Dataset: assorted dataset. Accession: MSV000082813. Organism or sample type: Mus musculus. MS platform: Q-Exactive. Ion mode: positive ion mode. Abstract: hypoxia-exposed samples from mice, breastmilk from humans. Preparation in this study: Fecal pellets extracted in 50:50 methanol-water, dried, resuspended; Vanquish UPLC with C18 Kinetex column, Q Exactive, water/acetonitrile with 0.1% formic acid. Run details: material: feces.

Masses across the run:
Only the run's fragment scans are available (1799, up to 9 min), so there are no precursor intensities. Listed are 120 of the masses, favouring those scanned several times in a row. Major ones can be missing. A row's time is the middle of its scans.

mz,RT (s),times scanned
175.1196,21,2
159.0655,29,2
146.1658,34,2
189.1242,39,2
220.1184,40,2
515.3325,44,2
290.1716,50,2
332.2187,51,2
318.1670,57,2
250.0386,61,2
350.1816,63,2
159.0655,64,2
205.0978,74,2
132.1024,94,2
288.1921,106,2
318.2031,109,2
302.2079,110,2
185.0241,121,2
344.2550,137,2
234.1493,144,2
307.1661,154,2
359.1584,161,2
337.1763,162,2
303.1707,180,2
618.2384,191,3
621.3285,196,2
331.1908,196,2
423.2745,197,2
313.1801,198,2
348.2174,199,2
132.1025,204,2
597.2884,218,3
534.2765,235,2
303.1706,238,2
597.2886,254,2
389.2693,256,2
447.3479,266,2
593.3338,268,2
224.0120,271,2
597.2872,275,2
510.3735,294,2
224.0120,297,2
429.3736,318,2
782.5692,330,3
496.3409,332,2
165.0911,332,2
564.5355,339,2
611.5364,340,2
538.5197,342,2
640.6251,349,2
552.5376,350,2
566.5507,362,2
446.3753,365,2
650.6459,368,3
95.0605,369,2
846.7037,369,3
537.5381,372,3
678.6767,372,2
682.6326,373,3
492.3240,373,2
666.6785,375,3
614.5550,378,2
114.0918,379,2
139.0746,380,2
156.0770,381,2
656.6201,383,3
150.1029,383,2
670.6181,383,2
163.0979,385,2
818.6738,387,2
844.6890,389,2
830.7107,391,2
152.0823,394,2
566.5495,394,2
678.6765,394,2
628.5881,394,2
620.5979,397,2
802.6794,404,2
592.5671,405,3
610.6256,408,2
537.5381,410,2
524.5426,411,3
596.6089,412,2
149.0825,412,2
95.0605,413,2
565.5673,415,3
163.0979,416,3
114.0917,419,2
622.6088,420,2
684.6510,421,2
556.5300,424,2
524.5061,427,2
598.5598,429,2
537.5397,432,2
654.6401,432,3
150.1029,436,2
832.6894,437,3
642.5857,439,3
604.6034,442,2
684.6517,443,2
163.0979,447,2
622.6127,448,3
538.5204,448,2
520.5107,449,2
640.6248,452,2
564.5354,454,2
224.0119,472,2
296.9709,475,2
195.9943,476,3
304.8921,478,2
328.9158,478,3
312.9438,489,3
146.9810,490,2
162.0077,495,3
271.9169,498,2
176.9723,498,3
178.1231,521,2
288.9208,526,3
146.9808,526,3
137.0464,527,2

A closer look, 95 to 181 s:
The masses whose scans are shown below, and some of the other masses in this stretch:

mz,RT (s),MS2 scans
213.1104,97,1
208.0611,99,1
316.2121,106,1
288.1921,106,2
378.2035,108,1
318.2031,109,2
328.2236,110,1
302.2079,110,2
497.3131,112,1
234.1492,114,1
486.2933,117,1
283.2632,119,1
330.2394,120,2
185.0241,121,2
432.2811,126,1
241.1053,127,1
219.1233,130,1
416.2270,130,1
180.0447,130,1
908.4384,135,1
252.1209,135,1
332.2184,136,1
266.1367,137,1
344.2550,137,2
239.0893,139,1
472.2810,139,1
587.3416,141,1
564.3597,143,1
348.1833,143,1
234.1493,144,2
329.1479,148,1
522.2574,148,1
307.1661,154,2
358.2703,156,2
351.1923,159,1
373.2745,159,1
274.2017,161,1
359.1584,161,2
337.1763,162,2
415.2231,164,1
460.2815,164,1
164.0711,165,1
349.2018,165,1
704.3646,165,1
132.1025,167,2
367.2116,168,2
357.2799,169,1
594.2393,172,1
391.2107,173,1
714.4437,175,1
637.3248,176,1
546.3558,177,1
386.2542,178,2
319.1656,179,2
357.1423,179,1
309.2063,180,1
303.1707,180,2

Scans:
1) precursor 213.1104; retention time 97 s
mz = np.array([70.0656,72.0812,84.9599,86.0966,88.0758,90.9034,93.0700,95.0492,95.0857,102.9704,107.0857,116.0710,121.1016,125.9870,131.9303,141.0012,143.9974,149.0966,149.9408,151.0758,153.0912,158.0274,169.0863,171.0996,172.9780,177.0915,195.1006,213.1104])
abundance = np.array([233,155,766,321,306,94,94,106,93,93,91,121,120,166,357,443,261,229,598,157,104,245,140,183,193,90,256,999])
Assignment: Losses from the precursor: H2O to 195.1006, C2H2O to 171.0996. Low-mass fragments fit 95.0492 C6H7O+, 93.0700 C7H9+, 88.0758 C4H10NO+, 72.0812 C4H10N+, 70.0656 C4H8N+.

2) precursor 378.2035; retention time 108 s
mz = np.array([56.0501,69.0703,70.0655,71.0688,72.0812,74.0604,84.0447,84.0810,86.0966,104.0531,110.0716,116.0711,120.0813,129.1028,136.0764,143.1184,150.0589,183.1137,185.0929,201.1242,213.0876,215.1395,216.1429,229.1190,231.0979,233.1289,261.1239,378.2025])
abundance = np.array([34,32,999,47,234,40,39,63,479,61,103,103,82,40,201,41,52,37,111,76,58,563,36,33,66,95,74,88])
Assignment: Assigned product ions: 215.1395 C10H19N2O3+, 86.0966 C5H12N+, 72.0812 C4H10N+, 70.0655 C4H8N+. Tentatively Tyr-Pro-Val, CC(C)C(NC(=O)C1CCCN1C(=O)C(N)Cc1ccc(O)cc1)C(=O)O or a related isomer (C19H27N3O5, [M+H]+).

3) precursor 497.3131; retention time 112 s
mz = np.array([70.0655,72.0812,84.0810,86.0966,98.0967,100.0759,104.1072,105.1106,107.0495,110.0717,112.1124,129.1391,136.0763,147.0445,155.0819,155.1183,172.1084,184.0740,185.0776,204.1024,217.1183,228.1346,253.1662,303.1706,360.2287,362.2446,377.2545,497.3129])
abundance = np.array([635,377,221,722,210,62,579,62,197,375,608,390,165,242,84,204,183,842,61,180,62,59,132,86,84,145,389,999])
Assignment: Low-mass fragments fit 129.1391 C7H17N2+, 112.1124 C7H14N+, 104.1072 C5H14NO+, 86.0966 C5H12N+, 70.0655 C4H8N+. Formula candidates: C28H41N4O4+, score 0.15.

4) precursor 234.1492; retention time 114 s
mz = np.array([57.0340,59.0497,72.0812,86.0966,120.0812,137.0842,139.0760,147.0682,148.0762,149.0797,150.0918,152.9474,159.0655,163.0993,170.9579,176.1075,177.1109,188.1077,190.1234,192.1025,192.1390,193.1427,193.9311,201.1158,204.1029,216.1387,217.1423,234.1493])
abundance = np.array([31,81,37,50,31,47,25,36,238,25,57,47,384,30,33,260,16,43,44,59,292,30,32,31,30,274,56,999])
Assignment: Losses from the precursor: H2O to 216.1387, C2H2O to 192.1390, C3H6 to 192.1025, C2H6O to 188.1077. Assigned product ions: 216.1387 C14H18NO+, 192.1390 C12H18NO+, 176.1075 C11H14NO+, 148.0762 C9H10NO+. Ion formula C14H20NO2+; adduct and structure open.

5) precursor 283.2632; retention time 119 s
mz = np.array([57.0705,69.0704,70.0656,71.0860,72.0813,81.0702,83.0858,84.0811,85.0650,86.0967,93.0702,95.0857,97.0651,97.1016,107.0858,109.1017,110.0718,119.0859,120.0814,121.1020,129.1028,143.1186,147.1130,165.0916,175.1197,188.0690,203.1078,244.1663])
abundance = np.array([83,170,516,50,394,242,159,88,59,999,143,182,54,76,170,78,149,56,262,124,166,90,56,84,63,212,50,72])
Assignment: Low-mass fragments fit 95.0857 C7H11+, 81.0702 C6H9+, 72.0813 C4H10N+, 70.0656 C4H8N+, 69.0704 C5H9+.

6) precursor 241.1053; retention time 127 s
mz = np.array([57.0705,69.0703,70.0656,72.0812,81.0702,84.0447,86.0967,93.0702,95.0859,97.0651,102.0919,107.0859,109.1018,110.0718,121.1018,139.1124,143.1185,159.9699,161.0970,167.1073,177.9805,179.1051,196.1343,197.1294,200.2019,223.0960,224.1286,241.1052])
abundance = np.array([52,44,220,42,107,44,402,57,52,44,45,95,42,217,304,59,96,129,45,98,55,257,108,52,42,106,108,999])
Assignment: Losses from the precursor: H2O to 223.0960. Low-mass fragments fit 139.1124 C9H15O+, 110.0718 C5H8N3+, 86.0967 C5H12N+, 81.0702 C6H9+, 70.0656 C4H8N+.

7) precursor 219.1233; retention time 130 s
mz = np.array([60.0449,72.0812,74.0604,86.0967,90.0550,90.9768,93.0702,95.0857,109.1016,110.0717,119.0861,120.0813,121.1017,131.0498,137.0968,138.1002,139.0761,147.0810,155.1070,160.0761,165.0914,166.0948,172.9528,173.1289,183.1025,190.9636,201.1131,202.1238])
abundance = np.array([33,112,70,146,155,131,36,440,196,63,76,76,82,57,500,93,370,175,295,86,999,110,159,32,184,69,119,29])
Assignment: Losses from the precursor: H2O to 201.1131, 2 H2O to 183.1025, 3 H2O to 165.0914, CH2O2 + H2O to 155.1070. Low-mass fragments fit 155.1070 C9H15O2+, 109.1016 C8H13+, 95.0857 C7H11+, 86.0967 C5H12N+, 72.0812 C4H10N+.

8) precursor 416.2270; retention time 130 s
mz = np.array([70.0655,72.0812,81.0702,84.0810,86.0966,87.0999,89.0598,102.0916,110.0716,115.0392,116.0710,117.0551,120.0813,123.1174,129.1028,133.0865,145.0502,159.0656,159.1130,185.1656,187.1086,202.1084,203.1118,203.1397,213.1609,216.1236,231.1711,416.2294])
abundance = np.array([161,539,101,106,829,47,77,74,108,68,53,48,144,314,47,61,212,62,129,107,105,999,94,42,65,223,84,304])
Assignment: Low-mass fragments fit 145.0502 C6H9O4+, 123.1174 C9H15+, 86.0966 C5H12N+, 72.0812 C4H10N+, 70.0655 C4H8N+.

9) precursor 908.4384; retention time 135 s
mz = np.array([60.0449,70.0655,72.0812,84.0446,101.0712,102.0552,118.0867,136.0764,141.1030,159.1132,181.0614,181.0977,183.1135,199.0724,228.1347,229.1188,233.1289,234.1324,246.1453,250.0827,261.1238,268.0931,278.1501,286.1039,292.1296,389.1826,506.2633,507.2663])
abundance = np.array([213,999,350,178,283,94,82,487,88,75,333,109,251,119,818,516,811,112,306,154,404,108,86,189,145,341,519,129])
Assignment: Assigned ions: 233.1289 C13H17N2O2+, 229.1188 C10H17N2O4+, 228.1347 C10H18N3O3+, 70.0655 C4H8N+. Tentative composition C40H62N9O15+.

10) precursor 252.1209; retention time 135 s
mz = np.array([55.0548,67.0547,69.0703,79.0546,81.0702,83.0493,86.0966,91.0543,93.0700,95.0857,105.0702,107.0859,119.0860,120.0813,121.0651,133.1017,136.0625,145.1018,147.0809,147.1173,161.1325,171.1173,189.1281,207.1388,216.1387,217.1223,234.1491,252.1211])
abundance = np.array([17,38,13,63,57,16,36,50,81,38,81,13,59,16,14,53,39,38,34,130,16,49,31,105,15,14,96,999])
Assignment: Likely formula C11H19NO4 ([M+Na]+, ion C11H19NNaO4+). Likely class: Carboxylic acids and derivatives. This ion alone may not settle the call.

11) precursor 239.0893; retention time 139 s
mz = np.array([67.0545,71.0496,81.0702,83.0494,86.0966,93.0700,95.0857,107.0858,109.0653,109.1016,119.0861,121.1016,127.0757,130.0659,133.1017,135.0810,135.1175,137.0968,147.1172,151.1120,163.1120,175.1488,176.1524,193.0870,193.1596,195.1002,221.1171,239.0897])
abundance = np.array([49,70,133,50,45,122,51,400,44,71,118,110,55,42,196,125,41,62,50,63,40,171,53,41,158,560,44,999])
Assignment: Losses from the precursor: CO2 to 195.1002. Tentative composition C10H16NaO5+. This spectrum alone may not be enough to confirm it.

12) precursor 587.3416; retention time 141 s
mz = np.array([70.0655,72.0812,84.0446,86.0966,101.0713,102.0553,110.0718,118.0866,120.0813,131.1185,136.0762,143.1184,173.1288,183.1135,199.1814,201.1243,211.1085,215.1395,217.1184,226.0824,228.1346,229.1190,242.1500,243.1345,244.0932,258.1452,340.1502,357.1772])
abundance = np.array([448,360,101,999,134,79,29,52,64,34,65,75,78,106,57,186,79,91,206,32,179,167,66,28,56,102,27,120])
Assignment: Assigned product ions: 86.0966 C5H12N+, 70.0655 C4H8N+. Tentative composition C26H47N6O9+.

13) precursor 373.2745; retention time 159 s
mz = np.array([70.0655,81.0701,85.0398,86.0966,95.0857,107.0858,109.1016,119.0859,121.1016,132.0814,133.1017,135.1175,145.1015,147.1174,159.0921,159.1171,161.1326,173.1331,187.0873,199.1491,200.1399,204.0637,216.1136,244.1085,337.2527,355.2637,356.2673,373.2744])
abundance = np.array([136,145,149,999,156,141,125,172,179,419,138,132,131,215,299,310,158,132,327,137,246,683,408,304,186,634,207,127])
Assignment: Losses from the precursor: H2O to 355.2637, 2 H2O to 337.2527. Low-mass fragments fit 159.1171 C12H15+, 159.0921 C10H11N2+, 147.1174 C11H15+, 132.0814 C9H10N+, 86.0966 C5H12N+.

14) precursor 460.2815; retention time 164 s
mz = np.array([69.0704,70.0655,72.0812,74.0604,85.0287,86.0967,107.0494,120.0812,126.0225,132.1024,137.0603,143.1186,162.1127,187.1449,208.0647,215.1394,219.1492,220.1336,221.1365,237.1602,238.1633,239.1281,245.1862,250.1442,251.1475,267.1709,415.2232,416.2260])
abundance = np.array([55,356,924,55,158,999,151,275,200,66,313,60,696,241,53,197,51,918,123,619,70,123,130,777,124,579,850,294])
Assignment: Losses from the precursor: C2H7N to 415.2232. Formula candidates: C25H38N3O5+, score 0.54. Top candidate: [M+H]+ of C25H37N3O5. Under C25H38N3O5+: assigned product ions: 86.0967 C5H12N+, 72.0812 C4H10N+.

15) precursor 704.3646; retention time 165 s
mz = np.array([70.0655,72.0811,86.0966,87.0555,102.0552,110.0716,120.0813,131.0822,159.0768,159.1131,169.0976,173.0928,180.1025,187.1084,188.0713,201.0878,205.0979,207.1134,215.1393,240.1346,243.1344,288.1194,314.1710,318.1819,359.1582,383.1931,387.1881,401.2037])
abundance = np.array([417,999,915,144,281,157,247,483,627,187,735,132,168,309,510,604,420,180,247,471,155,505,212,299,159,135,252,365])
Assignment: Peaks explained: 169.0976 C8H13N2O2+, 86.0966 C5H12N+, 72.0811 C4H10N+. Likely formula C33H49N7O10 ([M+H]+, ion C33H50N7O10+).

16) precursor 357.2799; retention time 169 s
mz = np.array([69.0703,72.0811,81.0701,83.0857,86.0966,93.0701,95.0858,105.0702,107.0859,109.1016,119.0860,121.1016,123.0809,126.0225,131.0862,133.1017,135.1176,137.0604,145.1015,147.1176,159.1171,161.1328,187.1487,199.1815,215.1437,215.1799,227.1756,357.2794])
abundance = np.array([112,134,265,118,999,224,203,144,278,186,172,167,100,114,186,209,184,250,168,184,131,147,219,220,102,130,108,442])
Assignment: Low-mass fragments fit 137.0604 C8H9O2+, 107.0859 C8H11+, 93.0701 C7H9+, 86.0966 C5H12N+, 81.0701 C6H9+.

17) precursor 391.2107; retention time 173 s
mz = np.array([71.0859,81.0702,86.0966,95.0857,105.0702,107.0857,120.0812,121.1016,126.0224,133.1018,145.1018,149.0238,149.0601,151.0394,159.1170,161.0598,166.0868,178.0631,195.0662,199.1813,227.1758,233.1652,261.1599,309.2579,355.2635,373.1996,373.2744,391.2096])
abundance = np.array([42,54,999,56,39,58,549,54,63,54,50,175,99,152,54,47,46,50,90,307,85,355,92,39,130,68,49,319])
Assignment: Low-mass fragments fit 120.0812 C8H10N+, 107.0857 C8H11+, 95.0857 C7H11+, 86.0966 C5H12N+, 81.0702 C6H9+.

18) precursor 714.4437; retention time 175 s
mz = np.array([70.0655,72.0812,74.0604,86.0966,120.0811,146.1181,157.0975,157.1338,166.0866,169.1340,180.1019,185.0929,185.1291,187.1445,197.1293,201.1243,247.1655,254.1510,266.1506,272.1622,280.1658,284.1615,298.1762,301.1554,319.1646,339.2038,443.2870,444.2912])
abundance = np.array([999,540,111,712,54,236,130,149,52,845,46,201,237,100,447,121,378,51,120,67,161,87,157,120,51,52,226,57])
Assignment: Low-mass fragments fit 169.1340 C9H17N2O+, 146.1181 C7H16NO2+, 86.0966 C5H12N+, 72.0812 C4H10N+, 70.0655 C4H8N+.

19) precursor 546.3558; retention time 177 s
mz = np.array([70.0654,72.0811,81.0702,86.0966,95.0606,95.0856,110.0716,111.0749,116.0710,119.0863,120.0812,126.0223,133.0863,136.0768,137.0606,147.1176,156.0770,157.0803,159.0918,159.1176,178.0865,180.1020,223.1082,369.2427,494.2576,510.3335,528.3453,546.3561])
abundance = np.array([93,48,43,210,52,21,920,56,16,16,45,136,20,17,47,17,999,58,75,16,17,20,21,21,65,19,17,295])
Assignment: Fragments: 159.0918 C10H11N2+, 156.0770 C6H10N3O2+, 110.0716 C5H8N3+, 95.0606 C5H7N2+, 86.0966 C5H12N+, 70.0654 C4H8N+. Tentatively CC(CCC(=O)O)C1CCC2C3C(O)CC4CC(NC(Cc5cnc[nH]5)C(=O)O)CCC4(C)C3CC(O)C12C (C30H47N3O6, [M+H]+). Likely class: Carboxylic acids and derivatives.
Candidates for C30H47N3O6 [M+H]+, with the chance of each:
CC(CCC(=O)O)C1CCC2C3C(O)CC4CC(NC(Cc5cnc[nH]5)C(=O)O)CCC4(C)C3CC(O)C12C (55%)
something else (45%)

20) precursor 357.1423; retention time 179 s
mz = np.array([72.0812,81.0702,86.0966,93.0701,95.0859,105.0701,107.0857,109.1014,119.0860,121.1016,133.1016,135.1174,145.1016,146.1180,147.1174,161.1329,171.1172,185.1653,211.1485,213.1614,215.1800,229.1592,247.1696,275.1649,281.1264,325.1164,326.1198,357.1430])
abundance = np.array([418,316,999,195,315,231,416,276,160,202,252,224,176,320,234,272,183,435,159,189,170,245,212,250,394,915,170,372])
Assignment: Losses from the precursor: CH4O to 325.1164. Likely formula C17H22N2O5 ([M+Na]+, ion C17H22N2NaO5+). This ion alone may not settle the call.

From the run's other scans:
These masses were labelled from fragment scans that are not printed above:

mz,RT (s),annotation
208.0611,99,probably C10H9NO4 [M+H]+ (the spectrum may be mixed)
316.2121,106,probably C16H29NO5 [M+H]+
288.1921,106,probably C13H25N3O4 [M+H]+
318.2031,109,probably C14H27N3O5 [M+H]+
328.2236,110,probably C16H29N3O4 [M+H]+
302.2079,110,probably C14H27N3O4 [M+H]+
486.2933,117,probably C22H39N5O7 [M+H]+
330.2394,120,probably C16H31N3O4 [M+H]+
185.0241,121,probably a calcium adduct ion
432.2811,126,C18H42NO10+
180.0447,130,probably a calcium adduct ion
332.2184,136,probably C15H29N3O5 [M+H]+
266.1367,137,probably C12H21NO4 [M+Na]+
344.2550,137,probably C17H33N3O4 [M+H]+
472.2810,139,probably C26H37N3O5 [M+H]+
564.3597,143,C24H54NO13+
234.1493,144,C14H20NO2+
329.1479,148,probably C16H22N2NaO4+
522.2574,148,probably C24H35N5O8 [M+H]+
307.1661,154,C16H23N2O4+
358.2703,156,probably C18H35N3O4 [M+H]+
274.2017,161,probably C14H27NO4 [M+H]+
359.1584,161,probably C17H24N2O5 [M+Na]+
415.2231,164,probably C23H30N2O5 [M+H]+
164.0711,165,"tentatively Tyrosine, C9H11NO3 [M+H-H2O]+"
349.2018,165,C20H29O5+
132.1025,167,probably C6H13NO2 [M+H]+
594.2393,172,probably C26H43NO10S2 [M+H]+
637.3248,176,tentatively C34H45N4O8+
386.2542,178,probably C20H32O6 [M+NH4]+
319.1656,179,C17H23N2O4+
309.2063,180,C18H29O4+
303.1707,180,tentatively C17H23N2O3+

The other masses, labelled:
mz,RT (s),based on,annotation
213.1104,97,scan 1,not assigned
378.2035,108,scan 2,"tentatively Tyr-Pro-Val or an isomer, C19H27N3O5 [M+H]+"
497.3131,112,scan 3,not assigned
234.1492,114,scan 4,C14H20NO2+
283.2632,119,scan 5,not assigned
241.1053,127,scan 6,not assigned
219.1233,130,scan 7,not assigned
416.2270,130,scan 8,not assigned
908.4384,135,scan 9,tentatively C40H62N9O15+
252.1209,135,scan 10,probably C11H19NO4 [M+Na]+
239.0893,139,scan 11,tentatively C10H16NaO5+
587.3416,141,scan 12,tentatively C26H47N6O9+
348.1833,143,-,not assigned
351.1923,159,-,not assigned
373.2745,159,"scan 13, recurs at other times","not assigned (perhaps background, or a peak's tail)"
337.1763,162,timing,probably [M+H]+ of the molecule that gives 359.1584 (C17H24N2O5)
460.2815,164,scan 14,not assigned
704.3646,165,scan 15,probably C33H49N7O10 [M+H]+
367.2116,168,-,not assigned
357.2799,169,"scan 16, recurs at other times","not assigned (perhaps background, or a peak's tail)"
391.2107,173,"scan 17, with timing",probably [M+Na]+ of the molecule that gives 386.2542 (C20H32O6)
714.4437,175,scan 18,not assigned
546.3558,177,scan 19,"tentatively CC(CCC(=O)O)C1CCC2C3C(O)CC4CC(NC(Cc5cnc[nH]5)C(=O)O)CCC4(C)C3CC(O)C12C, C30H47N3O6 [M+H]+"
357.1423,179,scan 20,probably C17H22N2O5 [M+Na]+

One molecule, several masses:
- At 161 s, 2 masses probably come from one molecule, C17H24N2O5: 359.1584 [M+Na]+ and 337.1763 [M+H]+.
- At 178 s, 2 masses probably come from one molecule, C20H32O6: 386.2542 [M+NH4]+ and 391.2107 [M+Na]+.